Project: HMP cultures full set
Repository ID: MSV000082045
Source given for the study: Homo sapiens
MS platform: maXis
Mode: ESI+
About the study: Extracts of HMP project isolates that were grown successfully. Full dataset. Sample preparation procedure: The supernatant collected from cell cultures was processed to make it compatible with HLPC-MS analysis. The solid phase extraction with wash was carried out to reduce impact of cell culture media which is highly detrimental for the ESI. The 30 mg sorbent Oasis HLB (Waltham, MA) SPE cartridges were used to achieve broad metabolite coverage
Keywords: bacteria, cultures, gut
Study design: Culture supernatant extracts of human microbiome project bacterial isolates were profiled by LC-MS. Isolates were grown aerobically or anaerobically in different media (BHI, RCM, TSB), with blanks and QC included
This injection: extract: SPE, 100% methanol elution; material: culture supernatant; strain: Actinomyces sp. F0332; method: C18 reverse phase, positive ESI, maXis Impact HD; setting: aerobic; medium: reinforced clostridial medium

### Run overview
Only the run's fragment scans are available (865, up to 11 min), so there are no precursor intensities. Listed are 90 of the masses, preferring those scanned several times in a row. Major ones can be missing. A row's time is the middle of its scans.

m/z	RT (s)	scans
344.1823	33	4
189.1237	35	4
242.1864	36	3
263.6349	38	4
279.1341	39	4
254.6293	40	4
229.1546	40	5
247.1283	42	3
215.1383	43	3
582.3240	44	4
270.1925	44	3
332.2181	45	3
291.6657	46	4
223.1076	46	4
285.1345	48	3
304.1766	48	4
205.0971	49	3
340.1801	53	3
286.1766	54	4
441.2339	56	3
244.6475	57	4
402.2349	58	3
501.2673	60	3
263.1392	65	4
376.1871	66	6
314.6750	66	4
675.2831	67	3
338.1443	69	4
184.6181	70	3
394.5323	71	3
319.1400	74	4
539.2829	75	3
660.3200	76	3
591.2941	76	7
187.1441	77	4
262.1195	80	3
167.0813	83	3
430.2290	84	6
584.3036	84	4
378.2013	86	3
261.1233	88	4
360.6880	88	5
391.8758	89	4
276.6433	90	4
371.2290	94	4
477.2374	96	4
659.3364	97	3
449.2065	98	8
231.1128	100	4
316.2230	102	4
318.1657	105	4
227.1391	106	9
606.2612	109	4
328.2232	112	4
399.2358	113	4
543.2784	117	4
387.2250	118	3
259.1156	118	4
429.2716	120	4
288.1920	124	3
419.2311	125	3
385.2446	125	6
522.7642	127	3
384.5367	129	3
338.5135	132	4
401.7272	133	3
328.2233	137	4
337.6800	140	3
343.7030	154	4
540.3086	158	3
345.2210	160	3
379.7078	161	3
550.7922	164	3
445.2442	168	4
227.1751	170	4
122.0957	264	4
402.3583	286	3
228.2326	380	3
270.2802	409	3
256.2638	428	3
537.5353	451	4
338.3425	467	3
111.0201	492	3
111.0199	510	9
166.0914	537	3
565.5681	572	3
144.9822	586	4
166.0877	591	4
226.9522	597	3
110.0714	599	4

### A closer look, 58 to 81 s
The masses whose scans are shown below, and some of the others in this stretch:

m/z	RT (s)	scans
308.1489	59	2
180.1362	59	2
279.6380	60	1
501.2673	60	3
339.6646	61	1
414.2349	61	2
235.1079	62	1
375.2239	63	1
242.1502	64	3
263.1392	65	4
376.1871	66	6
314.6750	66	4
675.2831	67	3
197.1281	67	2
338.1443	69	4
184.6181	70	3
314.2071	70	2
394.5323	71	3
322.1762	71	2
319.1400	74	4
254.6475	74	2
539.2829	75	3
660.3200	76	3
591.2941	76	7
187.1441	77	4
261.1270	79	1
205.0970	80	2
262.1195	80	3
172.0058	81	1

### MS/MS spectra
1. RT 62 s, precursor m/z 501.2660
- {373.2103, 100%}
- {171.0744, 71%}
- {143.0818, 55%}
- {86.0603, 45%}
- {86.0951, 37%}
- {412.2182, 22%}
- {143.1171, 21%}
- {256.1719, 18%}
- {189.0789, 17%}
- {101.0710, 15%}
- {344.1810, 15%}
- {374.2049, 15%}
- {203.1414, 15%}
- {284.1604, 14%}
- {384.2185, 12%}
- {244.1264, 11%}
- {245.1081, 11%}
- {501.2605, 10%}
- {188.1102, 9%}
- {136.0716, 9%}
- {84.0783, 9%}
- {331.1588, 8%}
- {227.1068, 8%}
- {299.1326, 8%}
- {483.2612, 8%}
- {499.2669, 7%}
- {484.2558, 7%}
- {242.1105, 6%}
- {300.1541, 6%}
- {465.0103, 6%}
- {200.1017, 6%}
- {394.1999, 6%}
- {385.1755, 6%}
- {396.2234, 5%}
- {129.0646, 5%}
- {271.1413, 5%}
C21H37N6O8+; most likely C21H36N6O8 as [M+H]+. No structure assigned. Estimated probability 0.77.
Annotated peaks:
  m/z 501.2605 C21H37N6O8+ precursor
  m/z 412.2182 C18H30N5O6+
  m/z 396.2234 C18H30N5O5+
  m/z 344.1810 C15H26N3O6+
  m/z 331.1588 C13H23N4O6+
  m/z 300.1541 C13H22N3O5+
  m/z 299.1326 C12H19N4O5+
  m/z 284.1604 C13H22N3O4+
  m/z 227.1068 C15H15O2+
  m/z 203.1414 C14H19O+
  m/z 200.1017 C8H14N3O3+
  m/z 189.0789 C11H11NO2+•
  m/z 171.0744 C5H9N5O2+•
  m/z 143.1171 C7H15N2O+
  m/z 143.0818 C6H11N2O2+
  m/z 136.0716 C3H10N3O3+
  m/z 129.0646 C5H9N2O2+
  m/z 101.0710 C4H9N2O+
  m/z 86.0951 C5H12N+
  m/z 86.0603 C4H8NO+

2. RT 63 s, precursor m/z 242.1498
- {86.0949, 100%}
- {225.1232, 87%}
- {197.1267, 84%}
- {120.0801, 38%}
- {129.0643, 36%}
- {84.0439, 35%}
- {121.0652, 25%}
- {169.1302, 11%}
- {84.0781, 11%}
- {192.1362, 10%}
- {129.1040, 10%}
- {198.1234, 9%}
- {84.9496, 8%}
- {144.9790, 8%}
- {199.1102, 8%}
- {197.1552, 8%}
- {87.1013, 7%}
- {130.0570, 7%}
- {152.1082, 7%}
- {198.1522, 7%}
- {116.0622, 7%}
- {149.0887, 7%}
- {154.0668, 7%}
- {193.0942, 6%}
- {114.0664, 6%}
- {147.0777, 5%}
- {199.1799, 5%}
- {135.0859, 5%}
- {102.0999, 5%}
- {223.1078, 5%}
The ion is C11H20N3O3+. Estimated probability 0.98. Class: Carboxylic acids and derivatives. This scan alone may not settle the call.
Annotated peaks:
  m/z 225.1232 C11H17N2O3+
  m/z 198.1234 C9H16N3O2+
  m/z 197.1267 C10H17N2O2+
  m/z 129.0643 C5H9N2O2+
  m/z 121.0652 C8H9O+
  m/z 114.0664 C4H8N3O+
  m/z 84.0439 C4H6NO+

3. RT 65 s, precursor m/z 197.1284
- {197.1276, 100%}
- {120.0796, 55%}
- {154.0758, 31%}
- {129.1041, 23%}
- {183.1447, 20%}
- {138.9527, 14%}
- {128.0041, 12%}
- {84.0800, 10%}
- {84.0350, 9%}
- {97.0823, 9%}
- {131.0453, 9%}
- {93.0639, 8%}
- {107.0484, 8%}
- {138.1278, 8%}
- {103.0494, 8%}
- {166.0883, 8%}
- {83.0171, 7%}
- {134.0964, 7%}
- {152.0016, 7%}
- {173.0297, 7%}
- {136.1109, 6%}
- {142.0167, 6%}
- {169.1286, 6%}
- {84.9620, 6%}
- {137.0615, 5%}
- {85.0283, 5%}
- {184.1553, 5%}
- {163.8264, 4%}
Best ion formula, uncertain: C10H17N2O2+.

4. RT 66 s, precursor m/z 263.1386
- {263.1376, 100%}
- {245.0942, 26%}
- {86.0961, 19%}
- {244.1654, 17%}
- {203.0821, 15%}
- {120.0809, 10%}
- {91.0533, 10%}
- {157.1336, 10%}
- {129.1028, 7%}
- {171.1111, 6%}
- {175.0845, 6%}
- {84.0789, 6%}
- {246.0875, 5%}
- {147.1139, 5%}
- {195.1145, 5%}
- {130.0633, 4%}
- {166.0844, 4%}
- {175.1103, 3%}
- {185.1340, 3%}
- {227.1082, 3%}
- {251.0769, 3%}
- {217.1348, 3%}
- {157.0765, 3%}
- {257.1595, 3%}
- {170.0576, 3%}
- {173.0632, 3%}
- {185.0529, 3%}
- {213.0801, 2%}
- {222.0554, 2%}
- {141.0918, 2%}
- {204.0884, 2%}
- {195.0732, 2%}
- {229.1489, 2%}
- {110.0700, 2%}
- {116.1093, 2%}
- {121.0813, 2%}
Best ion formula, uncertain: C14H19N2O3+. This scan alone may not settle the call.

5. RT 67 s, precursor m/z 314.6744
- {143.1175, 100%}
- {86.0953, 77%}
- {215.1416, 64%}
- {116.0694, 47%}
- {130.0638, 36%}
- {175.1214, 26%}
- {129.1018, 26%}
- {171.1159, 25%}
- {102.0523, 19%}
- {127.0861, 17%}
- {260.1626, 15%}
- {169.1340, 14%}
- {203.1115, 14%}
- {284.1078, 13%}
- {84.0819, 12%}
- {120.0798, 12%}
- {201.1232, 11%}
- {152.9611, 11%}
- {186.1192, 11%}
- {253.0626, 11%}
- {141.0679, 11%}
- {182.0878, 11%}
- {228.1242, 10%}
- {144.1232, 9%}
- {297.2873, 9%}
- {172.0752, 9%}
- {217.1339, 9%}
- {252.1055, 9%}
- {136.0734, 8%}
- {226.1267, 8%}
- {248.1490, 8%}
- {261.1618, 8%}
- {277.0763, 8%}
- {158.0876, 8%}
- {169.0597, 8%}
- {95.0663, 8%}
By mass alone: 86.0953 C5H12N+. Commonly read as 86.0953 (leucine or isoleucine immonium), though other structures fit.

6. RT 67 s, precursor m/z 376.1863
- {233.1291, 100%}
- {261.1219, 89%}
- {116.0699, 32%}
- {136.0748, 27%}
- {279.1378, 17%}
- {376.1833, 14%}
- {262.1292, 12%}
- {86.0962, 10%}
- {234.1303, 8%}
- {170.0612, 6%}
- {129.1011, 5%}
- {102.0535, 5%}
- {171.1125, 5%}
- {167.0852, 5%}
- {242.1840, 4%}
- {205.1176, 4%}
[M+H]+ of C19H25N3O5; probably Pro-Tyr-Pro, O=C(NC(Cc1ccc(O)cc1)C(=O)N1CCCC1C(=O)O)C1CCCN1 or a near isomer. Estimated probability 0.71.
Annotated peaks:
  m/z 376.1833 C19H26N3O5+ precursor
  m/z 279.1378 C17H17N3O+•
  m/z 262.1292 C14H18N2O3+•
  m/z 261.1219 C14H17N2O3+
  m/z 233.1291 C13H17N2O2+
  m/z 205.1176 C8H17N2O4+
  m/z 171.1125 C8H15N2O2+
  m/z 167.0852 C13H11+
  m/z 136.0748 C8H10NO+
  m/z 116.0699 C5H10NO2+
  m/z 102.0535 C4H8NO2+
  m/z 86.0962 C5H12N+

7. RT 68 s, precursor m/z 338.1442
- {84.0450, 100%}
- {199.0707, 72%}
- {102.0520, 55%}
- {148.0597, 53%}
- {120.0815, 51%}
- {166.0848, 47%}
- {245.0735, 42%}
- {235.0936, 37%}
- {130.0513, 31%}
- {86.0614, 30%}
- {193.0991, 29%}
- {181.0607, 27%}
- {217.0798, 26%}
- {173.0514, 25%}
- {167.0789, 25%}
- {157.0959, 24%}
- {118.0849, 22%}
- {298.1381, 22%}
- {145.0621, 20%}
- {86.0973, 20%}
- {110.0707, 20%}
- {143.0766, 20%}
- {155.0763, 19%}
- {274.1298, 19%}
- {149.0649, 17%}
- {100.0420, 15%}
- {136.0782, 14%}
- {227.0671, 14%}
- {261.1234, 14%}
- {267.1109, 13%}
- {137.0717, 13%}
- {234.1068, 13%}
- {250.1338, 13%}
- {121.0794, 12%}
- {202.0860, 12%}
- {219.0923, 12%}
By mass alone: 118.0849 C5H12NO2+, 86.0973 C5H12N+, 84.0450 C4H6NO+. Commonly read as 86.0973 (leucine or isoleucine immonium), 84.0450 (glutamate or glutamine fragment), though other structures fit.

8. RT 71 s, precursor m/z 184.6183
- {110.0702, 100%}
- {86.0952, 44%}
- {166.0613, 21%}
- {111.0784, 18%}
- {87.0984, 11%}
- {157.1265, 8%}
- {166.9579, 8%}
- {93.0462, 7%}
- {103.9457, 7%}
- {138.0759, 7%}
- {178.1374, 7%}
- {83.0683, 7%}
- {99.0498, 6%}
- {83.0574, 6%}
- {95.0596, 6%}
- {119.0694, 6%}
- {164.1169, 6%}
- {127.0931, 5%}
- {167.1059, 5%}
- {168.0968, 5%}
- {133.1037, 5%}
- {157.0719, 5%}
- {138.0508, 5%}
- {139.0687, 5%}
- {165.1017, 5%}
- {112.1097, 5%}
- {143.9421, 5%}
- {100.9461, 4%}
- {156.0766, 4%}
No annotation.

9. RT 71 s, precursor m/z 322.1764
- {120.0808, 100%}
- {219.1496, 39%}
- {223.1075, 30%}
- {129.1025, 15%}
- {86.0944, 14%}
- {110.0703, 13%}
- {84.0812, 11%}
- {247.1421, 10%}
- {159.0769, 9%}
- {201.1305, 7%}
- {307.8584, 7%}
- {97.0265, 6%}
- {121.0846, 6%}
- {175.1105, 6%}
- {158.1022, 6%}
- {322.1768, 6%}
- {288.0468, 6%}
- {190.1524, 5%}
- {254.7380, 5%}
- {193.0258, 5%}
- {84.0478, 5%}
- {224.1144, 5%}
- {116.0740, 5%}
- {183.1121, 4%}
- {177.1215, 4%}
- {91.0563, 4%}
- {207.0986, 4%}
Tentatively Val-Phe-Gly, CC(C)C(N)C(=O)NC(Cc1ccccc1)C(=O)NCC(=O)O or a related isomer (C16H23N3O4, [M+H]+). Estimated probability 0.51. Class: Polypeptides.
Ranked candidates for C16H23N3O4 [M+H]+:
  0.42 Val-Phe-Gly, CC(C)C(N)C(=O)NC(Cc1ccccc1)C(=O)NCC(=O)O
  0.10 Phe-Val-Gly, CC(C)C(NC(=O)C(N)Cc1ccccc1)C(=O)NCC(=O)O
  0.48 something else
Annotated peaks:
  m/z 322.1768 C16H24N3O4+ precursor
  m/z 247.1421 C14H19N2O2+
  m/z 223.1075 C11H15N2O3+
  m/z 219.1496 C13H19N2O+
  m/z 183.1121 C9H15N2O2+
  m/z 177.1215 C7H17N2O3+
  m/z 175.1105 C12H15O+
  m/z 159.0769 C6H11N2O3+
  m/z 110.0703 C5H8N3+
  m/z 84.0812 C5H10N+

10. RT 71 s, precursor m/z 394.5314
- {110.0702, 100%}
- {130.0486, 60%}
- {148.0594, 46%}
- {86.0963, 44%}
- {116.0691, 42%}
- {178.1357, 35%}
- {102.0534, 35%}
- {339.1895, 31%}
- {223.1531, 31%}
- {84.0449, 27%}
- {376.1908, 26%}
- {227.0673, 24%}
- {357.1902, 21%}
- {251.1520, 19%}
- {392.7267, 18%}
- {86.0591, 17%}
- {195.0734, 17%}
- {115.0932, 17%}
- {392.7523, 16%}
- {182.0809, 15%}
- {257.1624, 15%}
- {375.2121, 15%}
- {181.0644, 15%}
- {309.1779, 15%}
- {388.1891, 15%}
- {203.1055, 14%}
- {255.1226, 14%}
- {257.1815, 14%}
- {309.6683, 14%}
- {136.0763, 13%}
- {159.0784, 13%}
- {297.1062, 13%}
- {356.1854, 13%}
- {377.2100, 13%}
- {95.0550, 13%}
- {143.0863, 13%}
By mass alone: 143.0863 C11H11+, 136.0763 C8H10NO+, 116.0691 C5H10NO2+, 86.0963 C5H12N+, 86.0591 C4H8NO+, 84.0449 C4H6NO+. Commonly read as 86.0963 (leucine or isoleucine immonium), 84.0449 (glutamate or glutamine fragment), though other structures fit.

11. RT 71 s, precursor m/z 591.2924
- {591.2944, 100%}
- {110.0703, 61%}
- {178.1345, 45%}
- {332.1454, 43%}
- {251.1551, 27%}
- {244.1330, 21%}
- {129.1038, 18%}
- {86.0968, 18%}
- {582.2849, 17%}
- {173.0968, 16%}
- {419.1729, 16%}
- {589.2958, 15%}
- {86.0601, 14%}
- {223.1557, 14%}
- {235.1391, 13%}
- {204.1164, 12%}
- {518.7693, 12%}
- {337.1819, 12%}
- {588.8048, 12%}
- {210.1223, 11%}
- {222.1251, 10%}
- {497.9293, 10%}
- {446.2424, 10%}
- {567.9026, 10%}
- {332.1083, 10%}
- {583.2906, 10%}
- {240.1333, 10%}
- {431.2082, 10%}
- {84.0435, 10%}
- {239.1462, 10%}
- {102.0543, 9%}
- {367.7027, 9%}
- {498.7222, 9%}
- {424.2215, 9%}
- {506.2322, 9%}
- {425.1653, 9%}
By mass alone: 102.0543 C4H8NO2+, 86.0968 C5H12N+, 86.0601 C4H8NO+. Commonly read as 86.0968 (leucine or isoleucine immonium), though other structures fit.

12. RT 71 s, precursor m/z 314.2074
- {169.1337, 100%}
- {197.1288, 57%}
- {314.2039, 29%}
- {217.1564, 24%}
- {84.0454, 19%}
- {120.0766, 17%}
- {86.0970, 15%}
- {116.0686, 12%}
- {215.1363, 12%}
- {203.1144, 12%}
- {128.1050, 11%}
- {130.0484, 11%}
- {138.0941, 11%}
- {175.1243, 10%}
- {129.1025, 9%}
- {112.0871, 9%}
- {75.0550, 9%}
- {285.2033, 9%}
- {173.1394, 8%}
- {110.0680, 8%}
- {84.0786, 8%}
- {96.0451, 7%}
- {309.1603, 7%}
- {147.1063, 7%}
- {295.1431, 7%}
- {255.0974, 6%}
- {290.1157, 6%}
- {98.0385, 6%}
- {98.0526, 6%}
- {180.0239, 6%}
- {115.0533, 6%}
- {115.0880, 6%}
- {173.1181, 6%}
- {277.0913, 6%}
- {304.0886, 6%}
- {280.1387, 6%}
C15H28N3O4+; most likely C15H27N3O4 as [M+H]+. No structure assigned. Estimated probability 0.79.
Ranked candidates for C15H27N3O4 [M+H]+:
  0.19 Pro-Val-Val, CC(C)C(NC(=O)C(NC(=O)C1CCCN1)C(C)C)C(=O)O
  0.03 CC=C(N)C(=O)NC(CC(C)C)C(=O)NC(C(=O)O)C(C)C (in silico)
  0.78 something else
Annotated peaks:
  m/z 314.2039 C15H28N3O4+ precursor
  m/z 217.1564 C13H19N3+•
  m/z 197.1288 C10H17N2O2+
  m/z 173.1181 C9H17O3+
  m/z 169.1337 C9H17N2O+
  m/z 130.0484 C5H8NO3+
  m/z 115.0533 C9H7+
  m/z 112.0871 C5H10N3+
  m/z 96.0451 C5H6NO+
  m/z 86.0970 C5H12N+
  m/z 75.0550 C2H7N2O+

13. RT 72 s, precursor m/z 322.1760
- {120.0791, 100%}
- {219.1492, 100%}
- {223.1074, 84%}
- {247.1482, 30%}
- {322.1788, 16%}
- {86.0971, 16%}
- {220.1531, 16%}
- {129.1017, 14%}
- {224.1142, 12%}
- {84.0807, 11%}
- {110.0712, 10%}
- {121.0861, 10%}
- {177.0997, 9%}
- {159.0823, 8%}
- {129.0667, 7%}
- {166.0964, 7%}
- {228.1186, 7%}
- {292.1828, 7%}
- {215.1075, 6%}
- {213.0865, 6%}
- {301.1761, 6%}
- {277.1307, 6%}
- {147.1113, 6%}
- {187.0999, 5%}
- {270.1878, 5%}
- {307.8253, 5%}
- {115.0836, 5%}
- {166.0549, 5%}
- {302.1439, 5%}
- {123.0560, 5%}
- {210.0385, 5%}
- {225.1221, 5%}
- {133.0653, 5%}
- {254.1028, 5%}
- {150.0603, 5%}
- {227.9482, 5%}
The ion is C16H24N3O4+. Estimated probability 1.00. Class: Polypeptides.
Annotated peaks:
  m/z 322.1788 C16H24N3O4+ precursor
  m/z 225.1221 C11H17N2O3+
  m/z 224.1142 C11H16N2O3+•
  m/z 223.1074 C11H15N2O3+
  m/z 219.1492 C13H19N2O+
  m/z 215.1075 C14H15O2+
  m/z 213.0865 C9H13N2O4+
  m/z 166.0964 C8H12N3O+
  m/z 147.1113 C6H15N2O2+
  m/z 133.0653 C9H9O+
  m/z 129.0667 C5H9N2O2+
  m/z 123.0560 C6H7N2O+
  m/z 121.0861 C5H13O3+
  m/z 110.0712 C5H8N3+
  m/z 86.0971 C5H12N+
  m/z 84.0807 C5H10N+

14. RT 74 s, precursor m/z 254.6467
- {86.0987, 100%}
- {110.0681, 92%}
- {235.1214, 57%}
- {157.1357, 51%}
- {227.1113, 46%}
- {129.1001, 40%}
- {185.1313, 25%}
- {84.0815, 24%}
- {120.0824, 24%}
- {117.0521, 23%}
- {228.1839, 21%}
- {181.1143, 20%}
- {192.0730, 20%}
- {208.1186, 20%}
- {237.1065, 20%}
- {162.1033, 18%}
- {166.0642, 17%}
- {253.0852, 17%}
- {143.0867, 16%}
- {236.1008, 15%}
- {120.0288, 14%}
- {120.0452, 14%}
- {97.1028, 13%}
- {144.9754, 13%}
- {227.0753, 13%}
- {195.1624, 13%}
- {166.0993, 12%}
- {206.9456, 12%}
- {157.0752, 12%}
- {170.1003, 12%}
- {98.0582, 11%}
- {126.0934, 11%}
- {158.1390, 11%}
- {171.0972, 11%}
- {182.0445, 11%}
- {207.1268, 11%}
Unknown.

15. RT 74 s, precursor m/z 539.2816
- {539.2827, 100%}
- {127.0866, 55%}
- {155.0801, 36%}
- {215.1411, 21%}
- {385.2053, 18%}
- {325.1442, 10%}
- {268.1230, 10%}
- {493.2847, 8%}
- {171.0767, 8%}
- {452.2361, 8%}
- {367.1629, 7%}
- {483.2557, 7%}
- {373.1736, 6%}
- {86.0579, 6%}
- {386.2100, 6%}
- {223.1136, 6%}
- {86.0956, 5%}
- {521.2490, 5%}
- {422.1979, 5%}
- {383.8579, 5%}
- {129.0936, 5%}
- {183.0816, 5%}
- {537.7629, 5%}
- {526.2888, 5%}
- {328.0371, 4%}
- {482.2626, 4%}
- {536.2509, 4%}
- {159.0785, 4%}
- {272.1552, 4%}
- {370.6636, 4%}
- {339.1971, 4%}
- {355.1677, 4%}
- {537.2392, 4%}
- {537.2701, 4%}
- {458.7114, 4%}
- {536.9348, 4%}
C24H39N6O8+; most likely C24H38N6O8 as [M+H]+. No structure assigned. Estimated probability 0.91. Class: Polypeptides. This scan alone may not settle the call.
Ranked candidates for C24H38N6O8 [M+H]+:
  0.18 CC(C)C(NC(=O)C1CCCN1C(=O)CNC(=O)C1CC(O)CN1C(=O)C1CCCN1C(=O)CN)C(=O)O (in silico)
  0.82 something else
Annotated peaks:
  m/z 539.2827 C24H39N6O8+ precursor
  m/z 483.2557 C21H35N6O7+
  m/z 482.2626 C22H36N5O7+
  m/z 452.2361 C22H34N3O7+
  m/z 325.1442 C9H21N6O7+
  m/z 272.1552 C7H22N5O6+
  m/z 268.1230 C7H18N5O6+
  m/z 171.0767 C7H11N2O3+
  m/z 155.0801 C7H11N2O2+
  m/z 127.0866 C6H11N2O+
  m/z 86.0956 C5H12N+

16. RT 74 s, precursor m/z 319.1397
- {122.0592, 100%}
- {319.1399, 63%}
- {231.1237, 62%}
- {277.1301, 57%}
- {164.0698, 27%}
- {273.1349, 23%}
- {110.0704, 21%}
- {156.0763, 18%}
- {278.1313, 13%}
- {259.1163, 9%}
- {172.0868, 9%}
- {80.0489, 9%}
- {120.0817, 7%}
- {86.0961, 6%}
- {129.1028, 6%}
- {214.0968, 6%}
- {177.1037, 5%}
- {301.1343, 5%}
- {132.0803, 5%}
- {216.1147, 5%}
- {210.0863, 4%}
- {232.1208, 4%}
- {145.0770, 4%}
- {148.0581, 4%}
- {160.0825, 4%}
C15H19N4O4+; most likely C15H18N4O4 as [M+H]+. No structure assigned. Estimated probability 0.89. Class: Carboxylic acids and derivatives.
Ranked candidates for C15H18N4O4 [M+H]+:
  0.17 CC(=O)c1cccn1CCC(=O)NC(Cc1cnc[nH]1)C(=O)O (in silico)
  0.83 something else
Annotated peaks:
  m/z 319.1399 C15H19N4O4+ precursor
  m/z 273.1349 C14H17N4O2+
  m/z 259.1163 C13H15N4O2+
  m/z 231.1237 C12H15N4O+
  m/z 214.0968 C12H12N3O+
  m/z 210.0863 C9H12N3O3+
  m/z 172.0868 C10H10N3+
  m/z 164.0698 C9H10NO2+
  m/z 156.0763 C6H10N3O2+
  m/z 132.0803 C9H10N+
  m/z 122.0592 C7H8NO+
  m/z 110.0704 C5H8N3+
  m/z 86.0961 C5H12N+
  m/z 80.0489 C5H6N+

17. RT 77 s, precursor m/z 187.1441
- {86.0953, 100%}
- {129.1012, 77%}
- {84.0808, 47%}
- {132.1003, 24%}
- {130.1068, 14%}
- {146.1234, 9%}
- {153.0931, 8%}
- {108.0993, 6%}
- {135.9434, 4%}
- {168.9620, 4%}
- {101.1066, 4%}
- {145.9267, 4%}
C9H19N2O2+; most likely C9H18N2O2 as [M+H]+. No structure assigned. Estimated probability 0.77.
Annotated peaks:
  m/z 132.1003 C6H14NO2+
  m/z 101.1066 C5H13N2+
  m/z 86.0953 C5H12N+
  m/z 84.0808 C5H10N+

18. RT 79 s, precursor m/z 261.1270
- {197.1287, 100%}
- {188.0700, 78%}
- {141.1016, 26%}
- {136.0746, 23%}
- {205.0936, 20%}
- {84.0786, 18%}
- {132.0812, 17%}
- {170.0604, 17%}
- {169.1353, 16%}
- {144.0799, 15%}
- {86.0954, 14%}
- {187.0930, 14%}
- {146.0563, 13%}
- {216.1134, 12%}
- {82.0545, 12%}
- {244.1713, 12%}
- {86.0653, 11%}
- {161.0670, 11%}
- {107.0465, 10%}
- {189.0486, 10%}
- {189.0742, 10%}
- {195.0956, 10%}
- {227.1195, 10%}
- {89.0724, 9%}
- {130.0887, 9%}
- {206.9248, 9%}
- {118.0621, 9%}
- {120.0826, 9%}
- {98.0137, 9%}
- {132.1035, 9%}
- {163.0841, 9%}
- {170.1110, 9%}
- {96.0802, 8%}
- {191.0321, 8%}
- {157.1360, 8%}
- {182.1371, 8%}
The ion is C11H21N2O3S+. This scan alone may not settle the call.

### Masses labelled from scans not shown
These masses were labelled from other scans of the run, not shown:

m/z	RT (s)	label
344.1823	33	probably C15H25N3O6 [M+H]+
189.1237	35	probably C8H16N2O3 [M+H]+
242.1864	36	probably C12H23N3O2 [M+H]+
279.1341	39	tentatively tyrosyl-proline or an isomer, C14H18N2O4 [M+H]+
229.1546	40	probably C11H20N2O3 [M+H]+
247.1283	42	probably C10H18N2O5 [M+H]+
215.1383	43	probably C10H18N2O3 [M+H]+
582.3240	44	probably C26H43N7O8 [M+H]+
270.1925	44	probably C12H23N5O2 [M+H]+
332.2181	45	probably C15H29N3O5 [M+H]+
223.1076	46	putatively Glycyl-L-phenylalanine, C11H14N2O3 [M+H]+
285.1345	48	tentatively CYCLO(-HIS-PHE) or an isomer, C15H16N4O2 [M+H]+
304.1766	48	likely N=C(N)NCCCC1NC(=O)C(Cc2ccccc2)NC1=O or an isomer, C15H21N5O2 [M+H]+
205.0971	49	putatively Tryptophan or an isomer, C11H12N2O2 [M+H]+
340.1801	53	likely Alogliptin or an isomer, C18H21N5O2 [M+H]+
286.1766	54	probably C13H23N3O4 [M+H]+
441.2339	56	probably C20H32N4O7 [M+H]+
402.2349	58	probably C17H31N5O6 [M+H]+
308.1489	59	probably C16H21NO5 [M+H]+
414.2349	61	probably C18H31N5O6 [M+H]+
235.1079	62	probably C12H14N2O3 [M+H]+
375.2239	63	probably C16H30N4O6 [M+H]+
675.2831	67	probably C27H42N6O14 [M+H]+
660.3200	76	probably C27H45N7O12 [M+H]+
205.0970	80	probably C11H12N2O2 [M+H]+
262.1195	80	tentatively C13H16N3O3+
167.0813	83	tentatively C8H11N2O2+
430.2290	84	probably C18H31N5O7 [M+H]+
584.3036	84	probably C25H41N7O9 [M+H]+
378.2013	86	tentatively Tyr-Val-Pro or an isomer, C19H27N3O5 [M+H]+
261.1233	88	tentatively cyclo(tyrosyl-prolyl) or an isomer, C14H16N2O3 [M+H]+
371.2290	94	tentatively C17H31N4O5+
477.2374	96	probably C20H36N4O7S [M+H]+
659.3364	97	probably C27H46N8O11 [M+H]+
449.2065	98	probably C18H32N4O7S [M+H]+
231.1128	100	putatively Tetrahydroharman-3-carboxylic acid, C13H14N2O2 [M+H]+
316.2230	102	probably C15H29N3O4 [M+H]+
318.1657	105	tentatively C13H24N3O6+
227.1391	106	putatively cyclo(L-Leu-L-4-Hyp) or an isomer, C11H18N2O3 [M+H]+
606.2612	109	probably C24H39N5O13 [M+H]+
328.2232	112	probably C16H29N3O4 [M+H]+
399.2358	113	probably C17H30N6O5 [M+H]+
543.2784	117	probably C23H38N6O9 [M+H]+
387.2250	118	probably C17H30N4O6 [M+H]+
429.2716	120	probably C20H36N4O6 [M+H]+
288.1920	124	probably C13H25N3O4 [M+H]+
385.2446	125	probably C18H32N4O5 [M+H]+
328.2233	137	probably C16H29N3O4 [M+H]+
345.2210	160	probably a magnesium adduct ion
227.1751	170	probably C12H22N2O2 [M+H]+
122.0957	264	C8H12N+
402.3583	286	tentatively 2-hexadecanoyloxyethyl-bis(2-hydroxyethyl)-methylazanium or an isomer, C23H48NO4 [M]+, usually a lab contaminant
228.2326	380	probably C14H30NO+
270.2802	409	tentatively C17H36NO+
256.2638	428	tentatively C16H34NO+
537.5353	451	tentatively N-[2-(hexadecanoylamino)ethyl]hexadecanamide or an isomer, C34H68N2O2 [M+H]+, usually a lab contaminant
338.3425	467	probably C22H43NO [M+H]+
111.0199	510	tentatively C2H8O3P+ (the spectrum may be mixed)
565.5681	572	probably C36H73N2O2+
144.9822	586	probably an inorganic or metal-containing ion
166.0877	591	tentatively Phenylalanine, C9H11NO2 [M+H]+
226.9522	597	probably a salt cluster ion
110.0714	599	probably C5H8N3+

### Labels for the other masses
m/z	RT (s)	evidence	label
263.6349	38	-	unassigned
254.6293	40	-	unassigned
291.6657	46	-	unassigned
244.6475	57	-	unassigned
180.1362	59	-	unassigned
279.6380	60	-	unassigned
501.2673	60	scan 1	probably C21H36N6O8 [M+H]+
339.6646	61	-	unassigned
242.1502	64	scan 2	probably C11H20N3O3+
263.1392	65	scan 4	tentatively C14H19N2O3+
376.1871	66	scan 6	likely Pro-Tyr-Pro or an isomer, C19H25N3O5 [M+H]+
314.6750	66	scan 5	unassigned
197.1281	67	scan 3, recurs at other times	tentatively C10H17N2O2+ (perhaps background, or a peak's tail)
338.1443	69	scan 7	unassigned
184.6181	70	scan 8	unassigned
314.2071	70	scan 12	probably C15H27N3O4 [M+H]+
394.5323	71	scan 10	unassigned
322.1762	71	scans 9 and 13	tentatively Val-Phe-Gly or an isomer, C16H23N3O4 [M+H]+
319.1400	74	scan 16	probably C15H18N4O4 [M+H]+
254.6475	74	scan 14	unassigned
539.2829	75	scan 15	probably C24H38N6O8 [M+H]+
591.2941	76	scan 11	unassigned
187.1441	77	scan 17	probably C9H18N2O2 [M+H]+
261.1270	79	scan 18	probably C11H21N2O3S+
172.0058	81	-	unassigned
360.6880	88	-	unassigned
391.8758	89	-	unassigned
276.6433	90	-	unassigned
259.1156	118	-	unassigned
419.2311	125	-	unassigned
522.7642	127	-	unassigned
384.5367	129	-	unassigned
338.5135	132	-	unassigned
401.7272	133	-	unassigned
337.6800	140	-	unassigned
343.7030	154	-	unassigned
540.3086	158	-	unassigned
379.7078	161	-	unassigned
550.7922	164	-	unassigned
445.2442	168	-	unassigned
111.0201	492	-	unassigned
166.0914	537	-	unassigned